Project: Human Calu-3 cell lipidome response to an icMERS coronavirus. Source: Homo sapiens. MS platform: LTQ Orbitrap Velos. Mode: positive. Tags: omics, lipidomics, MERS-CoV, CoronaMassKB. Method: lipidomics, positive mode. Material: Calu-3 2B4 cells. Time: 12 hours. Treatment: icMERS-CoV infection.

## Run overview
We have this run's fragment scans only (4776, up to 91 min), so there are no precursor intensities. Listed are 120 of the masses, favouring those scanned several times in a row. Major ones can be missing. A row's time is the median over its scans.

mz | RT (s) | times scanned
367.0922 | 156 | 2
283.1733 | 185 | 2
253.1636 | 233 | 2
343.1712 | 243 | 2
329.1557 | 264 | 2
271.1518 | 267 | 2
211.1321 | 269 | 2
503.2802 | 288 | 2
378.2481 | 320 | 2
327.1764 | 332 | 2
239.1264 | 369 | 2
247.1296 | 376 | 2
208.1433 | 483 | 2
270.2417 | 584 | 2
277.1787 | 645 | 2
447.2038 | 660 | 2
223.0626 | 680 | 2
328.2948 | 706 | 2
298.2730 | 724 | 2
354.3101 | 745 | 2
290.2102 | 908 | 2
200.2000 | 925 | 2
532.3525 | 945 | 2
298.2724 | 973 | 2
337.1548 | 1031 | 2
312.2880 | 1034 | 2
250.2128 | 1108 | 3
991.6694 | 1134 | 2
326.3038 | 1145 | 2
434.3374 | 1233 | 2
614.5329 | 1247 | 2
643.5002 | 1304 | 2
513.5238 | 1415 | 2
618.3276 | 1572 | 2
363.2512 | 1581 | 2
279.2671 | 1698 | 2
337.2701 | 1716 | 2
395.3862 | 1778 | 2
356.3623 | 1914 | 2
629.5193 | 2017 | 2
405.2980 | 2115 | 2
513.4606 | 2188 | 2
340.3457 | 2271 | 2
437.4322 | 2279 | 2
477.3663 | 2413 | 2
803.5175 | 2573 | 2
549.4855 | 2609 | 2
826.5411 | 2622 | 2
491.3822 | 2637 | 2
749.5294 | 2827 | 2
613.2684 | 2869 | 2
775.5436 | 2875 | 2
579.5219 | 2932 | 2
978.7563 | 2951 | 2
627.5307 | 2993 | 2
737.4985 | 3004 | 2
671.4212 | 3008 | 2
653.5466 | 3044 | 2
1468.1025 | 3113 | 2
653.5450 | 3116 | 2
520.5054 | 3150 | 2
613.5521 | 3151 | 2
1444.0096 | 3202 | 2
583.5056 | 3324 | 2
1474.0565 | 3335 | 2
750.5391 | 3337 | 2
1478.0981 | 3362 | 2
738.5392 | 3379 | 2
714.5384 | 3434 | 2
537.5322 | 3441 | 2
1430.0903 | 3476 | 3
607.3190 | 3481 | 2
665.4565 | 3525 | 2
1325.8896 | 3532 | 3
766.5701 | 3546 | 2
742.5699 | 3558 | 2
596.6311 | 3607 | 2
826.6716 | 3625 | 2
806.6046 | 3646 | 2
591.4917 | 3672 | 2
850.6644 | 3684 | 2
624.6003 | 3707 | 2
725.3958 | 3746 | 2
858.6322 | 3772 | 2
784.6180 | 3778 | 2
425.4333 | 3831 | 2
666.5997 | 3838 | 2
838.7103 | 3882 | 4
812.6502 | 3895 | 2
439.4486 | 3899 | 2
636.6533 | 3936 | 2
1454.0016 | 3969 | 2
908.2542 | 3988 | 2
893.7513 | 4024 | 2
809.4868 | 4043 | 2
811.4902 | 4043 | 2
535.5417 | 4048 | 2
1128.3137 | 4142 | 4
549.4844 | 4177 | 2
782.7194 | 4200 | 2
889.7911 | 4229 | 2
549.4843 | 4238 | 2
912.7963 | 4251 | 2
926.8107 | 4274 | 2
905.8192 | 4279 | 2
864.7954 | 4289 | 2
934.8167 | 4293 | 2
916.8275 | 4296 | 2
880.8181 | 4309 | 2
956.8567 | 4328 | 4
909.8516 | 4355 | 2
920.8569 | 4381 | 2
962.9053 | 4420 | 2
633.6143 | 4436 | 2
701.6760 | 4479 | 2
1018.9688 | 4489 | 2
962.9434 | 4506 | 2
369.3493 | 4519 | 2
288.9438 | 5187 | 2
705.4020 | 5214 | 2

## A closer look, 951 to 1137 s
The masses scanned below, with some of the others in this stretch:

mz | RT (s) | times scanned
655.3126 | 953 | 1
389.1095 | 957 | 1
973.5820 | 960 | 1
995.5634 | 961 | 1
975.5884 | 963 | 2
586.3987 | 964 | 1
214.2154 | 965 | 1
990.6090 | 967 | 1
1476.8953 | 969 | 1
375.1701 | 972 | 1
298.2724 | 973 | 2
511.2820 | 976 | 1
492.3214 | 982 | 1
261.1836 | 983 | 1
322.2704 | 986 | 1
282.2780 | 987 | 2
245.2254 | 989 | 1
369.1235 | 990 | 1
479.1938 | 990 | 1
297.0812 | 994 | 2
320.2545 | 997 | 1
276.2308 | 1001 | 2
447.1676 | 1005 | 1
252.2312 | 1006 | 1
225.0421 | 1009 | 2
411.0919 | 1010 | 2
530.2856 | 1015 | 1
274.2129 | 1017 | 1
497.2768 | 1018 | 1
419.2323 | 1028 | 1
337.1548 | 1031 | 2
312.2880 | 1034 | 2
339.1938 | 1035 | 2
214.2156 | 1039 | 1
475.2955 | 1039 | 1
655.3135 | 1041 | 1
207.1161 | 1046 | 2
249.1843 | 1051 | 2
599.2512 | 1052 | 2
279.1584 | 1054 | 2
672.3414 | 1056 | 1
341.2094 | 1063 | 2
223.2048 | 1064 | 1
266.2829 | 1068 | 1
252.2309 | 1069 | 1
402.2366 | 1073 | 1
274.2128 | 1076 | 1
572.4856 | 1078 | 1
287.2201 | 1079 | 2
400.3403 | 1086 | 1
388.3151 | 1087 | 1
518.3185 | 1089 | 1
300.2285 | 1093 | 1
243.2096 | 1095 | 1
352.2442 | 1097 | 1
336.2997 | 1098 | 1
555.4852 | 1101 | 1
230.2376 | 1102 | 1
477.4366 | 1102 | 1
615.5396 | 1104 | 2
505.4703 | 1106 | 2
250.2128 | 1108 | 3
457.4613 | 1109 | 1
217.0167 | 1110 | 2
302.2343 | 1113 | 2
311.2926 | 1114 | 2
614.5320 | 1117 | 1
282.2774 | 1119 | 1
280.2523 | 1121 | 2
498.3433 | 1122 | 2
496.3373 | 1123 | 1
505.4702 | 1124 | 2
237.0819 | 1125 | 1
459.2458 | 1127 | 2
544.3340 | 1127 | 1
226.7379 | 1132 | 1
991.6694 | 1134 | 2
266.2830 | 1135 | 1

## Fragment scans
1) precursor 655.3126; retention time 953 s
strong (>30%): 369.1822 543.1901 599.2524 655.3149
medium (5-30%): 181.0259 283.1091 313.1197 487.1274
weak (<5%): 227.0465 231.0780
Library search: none. Candidate ion formulas, none certain: C33H53O9P2+, score 0.25; C40H44N2NaO5+, score 0.21. Precursor loses C4H8 to 599.2524.

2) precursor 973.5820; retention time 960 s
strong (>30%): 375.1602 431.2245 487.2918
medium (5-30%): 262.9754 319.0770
Best ion formula, uncertain: C58H87O8P2+. This scan alone may not settle the call.

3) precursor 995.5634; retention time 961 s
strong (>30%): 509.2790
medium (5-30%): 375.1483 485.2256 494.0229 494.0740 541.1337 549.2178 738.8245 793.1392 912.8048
Best ion formula, uncertain: C52H87N2O12S2+. This scan alone may not settle the call. Estimated probability 0.71.

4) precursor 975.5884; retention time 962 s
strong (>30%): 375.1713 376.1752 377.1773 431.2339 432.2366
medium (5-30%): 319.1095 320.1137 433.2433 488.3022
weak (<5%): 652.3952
Best ion formula, uncertain: C58H87O8P2+. The selected precursor is its M+2 isotope peak. Estimated probability 0.76.

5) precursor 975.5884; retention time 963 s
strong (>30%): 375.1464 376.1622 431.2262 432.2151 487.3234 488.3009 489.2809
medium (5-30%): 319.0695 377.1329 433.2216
Best ion formula, uncertain: C58H87O8P2+. The selected precursor is its M+2 isotope peak. Estimated probability 0.75.

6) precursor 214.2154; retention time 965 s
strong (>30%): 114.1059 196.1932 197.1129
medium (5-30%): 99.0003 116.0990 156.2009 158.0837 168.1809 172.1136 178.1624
Best ion formula, uncertain: C13H28NO+. Some main peaks are unassigned, so the spectrum may be mixed.

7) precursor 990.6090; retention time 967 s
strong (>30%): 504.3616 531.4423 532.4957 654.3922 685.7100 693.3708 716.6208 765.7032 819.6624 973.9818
Best ion formula, uncertain: C58H90NO8P2+. This ion alone may not settle the call.

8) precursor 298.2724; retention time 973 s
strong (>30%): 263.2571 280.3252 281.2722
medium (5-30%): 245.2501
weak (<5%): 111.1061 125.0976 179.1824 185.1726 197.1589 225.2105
Ion formula C18H36NO2+; adduct and structure open. This scan alone may not settle the call. Estimated probability 0.92.

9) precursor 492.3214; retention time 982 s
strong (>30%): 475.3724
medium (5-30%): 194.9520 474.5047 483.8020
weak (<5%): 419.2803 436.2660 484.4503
Best ion formula, uncertain: C28H47NO4P+. This ion alone may not settle the call. Some main peaks are unassigned, so the spectrum may be mixed.

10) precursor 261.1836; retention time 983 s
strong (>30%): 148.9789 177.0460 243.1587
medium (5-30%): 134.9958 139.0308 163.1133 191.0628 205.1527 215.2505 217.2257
Ion formula C17H25O2+; adduct and structure open. This scan alone may not settle the call. Some main peaks are unassigned, so the spectrum may be mixed.

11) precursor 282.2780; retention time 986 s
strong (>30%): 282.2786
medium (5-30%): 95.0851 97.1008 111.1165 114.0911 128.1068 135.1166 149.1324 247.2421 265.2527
Assigned ions: 265.2527 C18H33O+, 247.2421 C18H31+, 97.1008 C7H13+. Tentatively the lipid FA 18:1 amide (C18H35NO, [M+H]+). Estimated probability 0.61.

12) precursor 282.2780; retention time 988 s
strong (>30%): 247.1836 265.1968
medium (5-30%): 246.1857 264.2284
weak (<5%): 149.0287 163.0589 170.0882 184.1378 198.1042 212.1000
Ion formula C18H36NO+; adduct and structure open. This scan alone may not settle the call. Some main peaks are unassigned, so the spectrum may be mixed.

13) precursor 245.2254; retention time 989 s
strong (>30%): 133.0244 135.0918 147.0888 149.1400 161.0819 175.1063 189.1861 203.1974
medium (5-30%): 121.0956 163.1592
Ion formula C18H29+; adduct and structure open. This scan alone may not settle the call. Some main peaks are unassigned, so the spectrum may be mixed.

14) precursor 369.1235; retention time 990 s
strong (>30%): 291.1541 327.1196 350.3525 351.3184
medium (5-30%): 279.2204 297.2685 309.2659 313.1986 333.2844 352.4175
Best ion formula, uncertain: C21H22O4P+. This scan alone may not settle the call.

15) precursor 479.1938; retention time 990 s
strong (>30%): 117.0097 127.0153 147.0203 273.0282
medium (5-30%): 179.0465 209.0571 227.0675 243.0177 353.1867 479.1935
Fragment formulas: 273.0282 C7H15O7P2+, 147.0203 C5H8O3P+, 127.0153 C2H8O4P+. Likely formula C21H36O8P2 ([M+H]+, ion C21H37O8P2+). Estimated probability 0.81.
Structure candidates for C21H36O8P2 [M+H]+, most likely first:
- COP(=O)(OC)OCC1(CO)COP(Oc2ccc(C(C)(C)C)cc2C(C)(C)C)OC1 (in silico) 13%
- something else 87%

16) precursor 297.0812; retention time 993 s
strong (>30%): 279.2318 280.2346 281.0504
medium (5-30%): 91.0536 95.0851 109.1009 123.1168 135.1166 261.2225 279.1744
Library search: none. No formula scored well. Small ions: 95.0851 C7H11+, 91.0536 C7H7+.

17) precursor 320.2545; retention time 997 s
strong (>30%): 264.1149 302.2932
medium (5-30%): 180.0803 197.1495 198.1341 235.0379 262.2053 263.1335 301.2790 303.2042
Ion formula C18H35NNaO2+; adduct and structure open. This ion alone may not settle the call.

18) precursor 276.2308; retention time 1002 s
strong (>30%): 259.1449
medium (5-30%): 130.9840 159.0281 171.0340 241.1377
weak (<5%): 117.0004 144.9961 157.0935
Ion formula C18H30NO+; adduct and structure open. This scan alone may not settle the call. Some main peaks are unassigned, so the spectrum may be mixed.

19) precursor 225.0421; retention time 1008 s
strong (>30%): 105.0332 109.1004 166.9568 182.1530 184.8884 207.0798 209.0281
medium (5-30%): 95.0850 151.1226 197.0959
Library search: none. No formula scored well.

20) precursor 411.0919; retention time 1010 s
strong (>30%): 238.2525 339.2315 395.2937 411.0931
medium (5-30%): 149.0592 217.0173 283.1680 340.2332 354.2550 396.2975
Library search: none. No formula scored well.

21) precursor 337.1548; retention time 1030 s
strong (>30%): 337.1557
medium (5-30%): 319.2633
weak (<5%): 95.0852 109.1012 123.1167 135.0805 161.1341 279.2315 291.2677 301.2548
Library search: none. No formula scored well. Small ions: 135.0805 C9H11O+, 123.1167 C9H15+, 109.1012 C8H13+, 95.0852 C7H11+.

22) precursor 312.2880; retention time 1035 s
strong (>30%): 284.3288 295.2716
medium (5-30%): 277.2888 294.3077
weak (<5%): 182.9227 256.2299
Best ion formula, uncertain: C19H38NO2+. This scan alone may not settle the call. Some main peaks are unassigned, so the spectrum may be mixed.

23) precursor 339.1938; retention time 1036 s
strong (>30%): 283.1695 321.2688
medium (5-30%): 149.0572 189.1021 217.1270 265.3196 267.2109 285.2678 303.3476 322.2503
Fragment formulas: 283.1695 C19H23O2+, 267.2109 C20H27+. Best ion formula, uncertain: C22H27O3+. Some main peaks are unassigned, so the spectrum may be mixed.

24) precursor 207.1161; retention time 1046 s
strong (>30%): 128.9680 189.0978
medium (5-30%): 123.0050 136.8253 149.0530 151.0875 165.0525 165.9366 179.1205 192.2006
Ion formula C16H15+; adduct and structure open. This scan alone may not settle the call. Some main peaks are unassigned, so the spectrum may be mixed.

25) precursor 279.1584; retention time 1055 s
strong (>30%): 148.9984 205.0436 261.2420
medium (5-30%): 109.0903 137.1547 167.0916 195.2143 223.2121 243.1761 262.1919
Ion formula C16H23O4+; adduct and structure open. This scan alone may not settle the call. Some main peaks are unassigned, so the spectrum may be mixed.

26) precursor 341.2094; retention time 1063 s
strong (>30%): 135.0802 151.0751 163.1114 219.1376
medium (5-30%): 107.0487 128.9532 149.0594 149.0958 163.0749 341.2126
Fragment formulas: 163.1114 C11H15O+, 135.0802 C9H11O+. Likely formula C22H28O3 ([M+H]+, ion C22H29O3+). Estimated probability 0.86.

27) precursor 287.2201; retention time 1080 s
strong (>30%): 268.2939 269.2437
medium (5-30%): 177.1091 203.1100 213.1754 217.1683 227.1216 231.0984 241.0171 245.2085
Best ion formula, uncertain: C16H31O4+. This scan alone may not settle the call. Some main peaks are unassigned, so the spectrum may be mixed.

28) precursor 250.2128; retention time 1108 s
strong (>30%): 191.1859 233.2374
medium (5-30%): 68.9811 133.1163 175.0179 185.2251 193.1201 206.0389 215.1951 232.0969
Best ion formula, uncertain: C14H29NNaO+. This ion alone may not settle the call. Some main peaks are unassigned, so the spectrum may be mixed.

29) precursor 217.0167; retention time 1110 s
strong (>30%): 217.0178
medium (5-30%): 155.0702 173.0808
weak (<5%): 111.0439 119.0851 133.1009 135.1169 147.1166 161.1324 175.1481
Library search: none. No formula scored well. Small ions: 111.0439 C6H7O2+.

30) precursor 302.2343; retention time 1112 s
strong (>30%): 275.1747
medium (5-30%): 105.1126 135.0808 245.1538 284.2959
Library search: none. No formula scored well. Small ions: 105.1126 C3H13N4+.

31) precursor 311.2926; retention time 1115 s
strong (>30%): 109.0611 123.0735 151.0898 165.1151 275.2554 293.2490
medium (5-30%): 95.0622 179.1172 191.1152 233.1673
Best ion formula, uncertain: C20H39O2+. Some main peaks are unassigned, so the spectrum may be mixed.

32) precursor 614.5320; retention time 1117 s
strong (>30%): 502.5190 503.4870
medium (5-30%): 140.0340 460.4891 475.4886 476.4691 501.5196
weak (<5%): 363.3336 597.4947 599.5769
Reads as inorganic or metal-containing ion. This scan alone may not settle the call. Estimated probability 0.78.

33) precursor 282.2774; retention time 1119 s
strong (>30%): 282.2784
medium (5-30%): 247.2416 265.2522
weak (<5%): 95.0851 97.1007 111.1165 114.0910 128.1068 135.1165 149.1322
Tentatively the lipid FA 18:1 amide (C18H35NO, [M+H]+). Estimated probability 0.60.

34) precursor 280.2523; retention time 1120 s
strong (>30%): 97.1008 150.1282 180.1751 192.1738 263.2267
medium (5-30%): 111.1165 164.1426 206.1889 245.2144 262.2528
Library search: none. No formula scored well. Precursor loses NH3 to 263.2267.

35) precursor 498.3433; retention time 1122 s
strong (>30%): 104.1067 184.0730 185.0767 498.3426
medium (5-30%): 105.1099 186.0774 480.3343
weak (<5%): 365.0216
Ion formula C24H51NO7P+; adduct and structure open. Estimated probability 0.92. Likely class: Glycerophospholipids. The selected precursor is its M+2 isotope peak.

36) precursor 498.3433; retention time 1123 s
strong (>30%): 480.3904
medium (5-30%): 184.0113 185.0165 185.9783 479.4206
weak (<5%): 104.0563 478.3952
Best ion formula, uncertain: C24H51NO7P+. The selected precursor is its M+2 isotope peak.

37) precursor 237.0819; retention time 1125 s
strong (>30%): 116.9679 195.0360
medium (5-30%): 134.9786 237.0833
Reads as inorganic or metal-containing ion. Estimated probability 0.93.

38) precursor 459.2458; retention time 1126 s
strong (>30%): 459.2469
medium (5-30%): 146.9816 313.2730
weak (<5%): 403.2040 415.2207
[M+Na]+ of C21H41O7P; a weak lead is C=COP(=O)(O)OCC(O)COC(=O)CCCCCCCCCCCCCCC or something close to it. Estimated probability 0.51. Likely class: Glycerophospholipids.
Structure candidates for C21H41O7P [M+Na]+, most likely first:
- C=COP(=O)(O)OCC(O)COC(=O)CCCCCCCCCCCCCCC 25%
- CCCCCCCCCCCCCCCC(=O)OCC(O)COP1(=O)OCCO1 (in silico) 10%
- something else 65%

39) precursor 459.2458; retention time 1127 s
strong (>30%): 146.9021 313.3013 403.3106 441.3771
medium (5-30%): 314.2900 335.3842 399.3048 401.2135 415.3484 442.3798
Best ion formula, uncertain: C21H41NaO7P+. This scan alone may not settle the call.

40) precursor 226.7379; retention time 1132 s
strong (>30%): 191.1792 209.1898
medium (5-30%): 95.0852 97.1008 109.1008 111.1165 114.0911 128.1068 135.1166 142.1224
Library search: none. No formula scored well.

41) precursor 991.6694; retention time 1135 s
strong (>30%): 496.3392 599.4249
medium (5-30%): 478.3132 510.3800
Ion formula C48H101N2O14P2+; adduct and structure open. This scan alone may not settle the call. Estimated probability 0.95.

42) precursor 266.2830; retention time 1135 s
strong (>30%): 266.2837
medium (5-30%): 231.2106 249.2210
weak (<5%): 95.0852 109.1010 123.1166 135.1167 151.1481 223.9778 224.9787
Best ion formula, uncertain: C18H36N+. This scan alone may not settle the call.

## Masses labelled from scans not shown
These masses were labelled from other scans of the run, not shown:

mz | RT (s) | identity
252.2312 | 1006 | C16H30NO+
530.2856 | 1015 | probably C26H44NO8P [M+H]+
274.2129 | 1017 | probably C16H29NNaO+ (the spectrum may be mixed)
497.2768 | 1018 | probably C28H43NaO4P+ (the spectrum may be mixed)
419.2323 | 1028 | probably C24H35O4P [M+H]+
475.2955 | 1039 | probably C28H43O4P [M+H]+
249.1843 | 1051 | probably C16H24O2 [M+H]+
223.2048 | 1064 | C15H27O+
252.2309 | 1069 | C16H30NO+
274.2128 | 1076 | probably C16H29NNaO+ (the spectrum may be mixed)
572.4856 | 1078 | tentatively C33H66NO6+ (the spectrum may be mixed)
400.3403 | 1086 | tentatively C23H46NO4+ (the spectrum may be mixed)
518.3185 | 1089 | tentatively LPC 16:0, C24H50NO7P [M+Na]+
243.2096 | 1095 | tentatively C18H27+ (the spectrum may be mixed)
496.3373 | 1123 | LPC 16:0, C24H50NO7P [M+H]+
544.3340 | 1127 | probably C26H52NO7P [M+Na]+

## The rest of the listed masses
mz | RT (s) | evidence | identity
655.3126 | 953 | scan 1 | unlabelled
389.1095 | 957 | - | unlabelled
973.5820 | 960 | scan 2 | tentatively C58H87O8P2+
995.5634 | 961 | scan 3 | tentatively C52H87N2O12S2+
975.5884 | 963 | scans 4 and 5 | perhaps an isotope peak of C58H87O8P2+
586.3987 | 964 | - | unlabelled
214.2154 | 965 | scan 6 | tentatively C13H28NO+ (the spectrum may be mixed)
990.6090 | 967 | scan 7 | tentatively C58H90NO8P2+
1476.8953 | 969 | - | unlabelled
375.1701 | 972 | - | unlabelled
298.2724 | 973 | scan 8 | probably C18H36NO2+
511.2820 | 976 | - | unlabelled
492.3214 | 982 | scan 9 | tentatively C28H47NO4P+ (the spectrum may be mixed)
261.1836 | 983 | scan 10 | probably C17H25O2+ (the spectrum may be mixed)
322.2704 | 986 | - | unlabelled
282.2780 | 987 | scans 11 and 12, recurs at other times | tentatively FA 18:1 amide, C18H35NO [M+H]+, usually a lab contaminant (perhaps background, or a peak's tail)
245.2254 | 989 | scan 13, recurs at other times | probably C18H29+ (the spectrum may be mixed) (perhaps background, or a peak's tail)
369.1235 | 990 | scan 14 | tentatively C21H22O4P+
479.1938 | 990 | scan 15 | probably C21H36O8P2 [M+H]+
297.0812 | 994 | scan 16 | unlabelled
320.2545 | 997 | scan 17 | probably C18H35NNaO2+
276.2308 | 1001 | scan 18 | probably C18H30NO+ (the spectrum may be mixed)
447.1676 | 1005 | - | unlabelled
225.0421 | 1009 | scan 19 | unlabelled
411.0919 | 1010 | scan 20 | unlabelled
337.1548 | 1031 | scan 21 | unlabelled
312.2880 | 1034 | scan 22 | tentatively C19H38NO2+ (the spectrum may be mixed)
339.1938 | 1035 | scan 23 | tentatively C22H27O3+ (the spectrum may be mixed)
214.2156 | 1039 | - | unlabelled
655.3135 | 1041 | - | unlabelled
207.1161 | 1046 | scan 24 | probably C16H15+ (the spectrum may be mixed)
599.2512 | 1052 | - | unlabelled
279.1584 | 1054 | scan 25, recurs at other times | probably C16H23O4+ (the spectrum may be mixed) (perhaps background, or a peak's tail)
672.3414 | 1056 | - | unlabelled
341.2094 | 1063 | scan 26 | probably C22H28O3 [M+H]+
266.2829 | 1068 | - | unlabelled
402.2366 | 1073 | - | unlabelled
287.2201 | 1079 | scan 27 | tentatively C16H31O4+ (the spectrum may be mixed)
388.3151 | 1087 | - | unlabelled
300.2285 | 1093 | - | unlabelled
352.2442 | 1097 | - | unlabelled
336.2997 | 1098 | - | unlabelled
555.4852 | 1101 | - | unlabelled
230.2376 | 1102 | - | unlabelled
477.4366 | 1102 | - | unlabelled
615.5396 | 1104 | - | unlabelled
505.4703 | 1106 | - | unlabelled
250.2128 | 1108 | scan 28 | tentatively C14H29NNaO+ (the spectrum may be mixed)
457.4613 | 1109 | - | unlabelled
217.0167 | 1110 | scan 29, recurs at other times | unlabelled (perhaps background, or a peak's tail)
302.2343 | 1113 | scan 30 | unlabelled
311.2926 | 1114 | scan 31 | tentatively C20H39O2+ (the spectrum may be mixed)
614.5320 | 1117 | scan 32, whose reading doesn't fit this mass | unlabelled
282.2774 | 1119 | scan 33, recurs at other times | tentatively FA 18:1 amide, C18H35NO [M+H]+, usually a lab contaminant (perhaps background, or a peak's tail)
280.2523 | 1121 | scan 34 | unlabelled
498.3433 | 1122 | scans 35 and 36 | perhaps an isotope peak of C24H51NO7P+
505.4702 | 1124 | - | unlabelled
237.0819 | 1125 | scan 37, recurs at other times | probably an inorganic or metal-containing ion (perhaps background, or a peak's tail)
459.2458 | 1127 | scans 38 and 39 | tentatively C=COP(=O)(O)OCC(O)COC(=O)CCCCCCCCCCCCCCC or an isomer, C21H41O7P [M+Na]+
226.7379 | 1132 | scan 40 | unlabelled
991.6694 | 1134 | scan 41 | probably C48H101N2O14P2+
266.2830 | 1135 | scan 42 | tentatively C18H36N+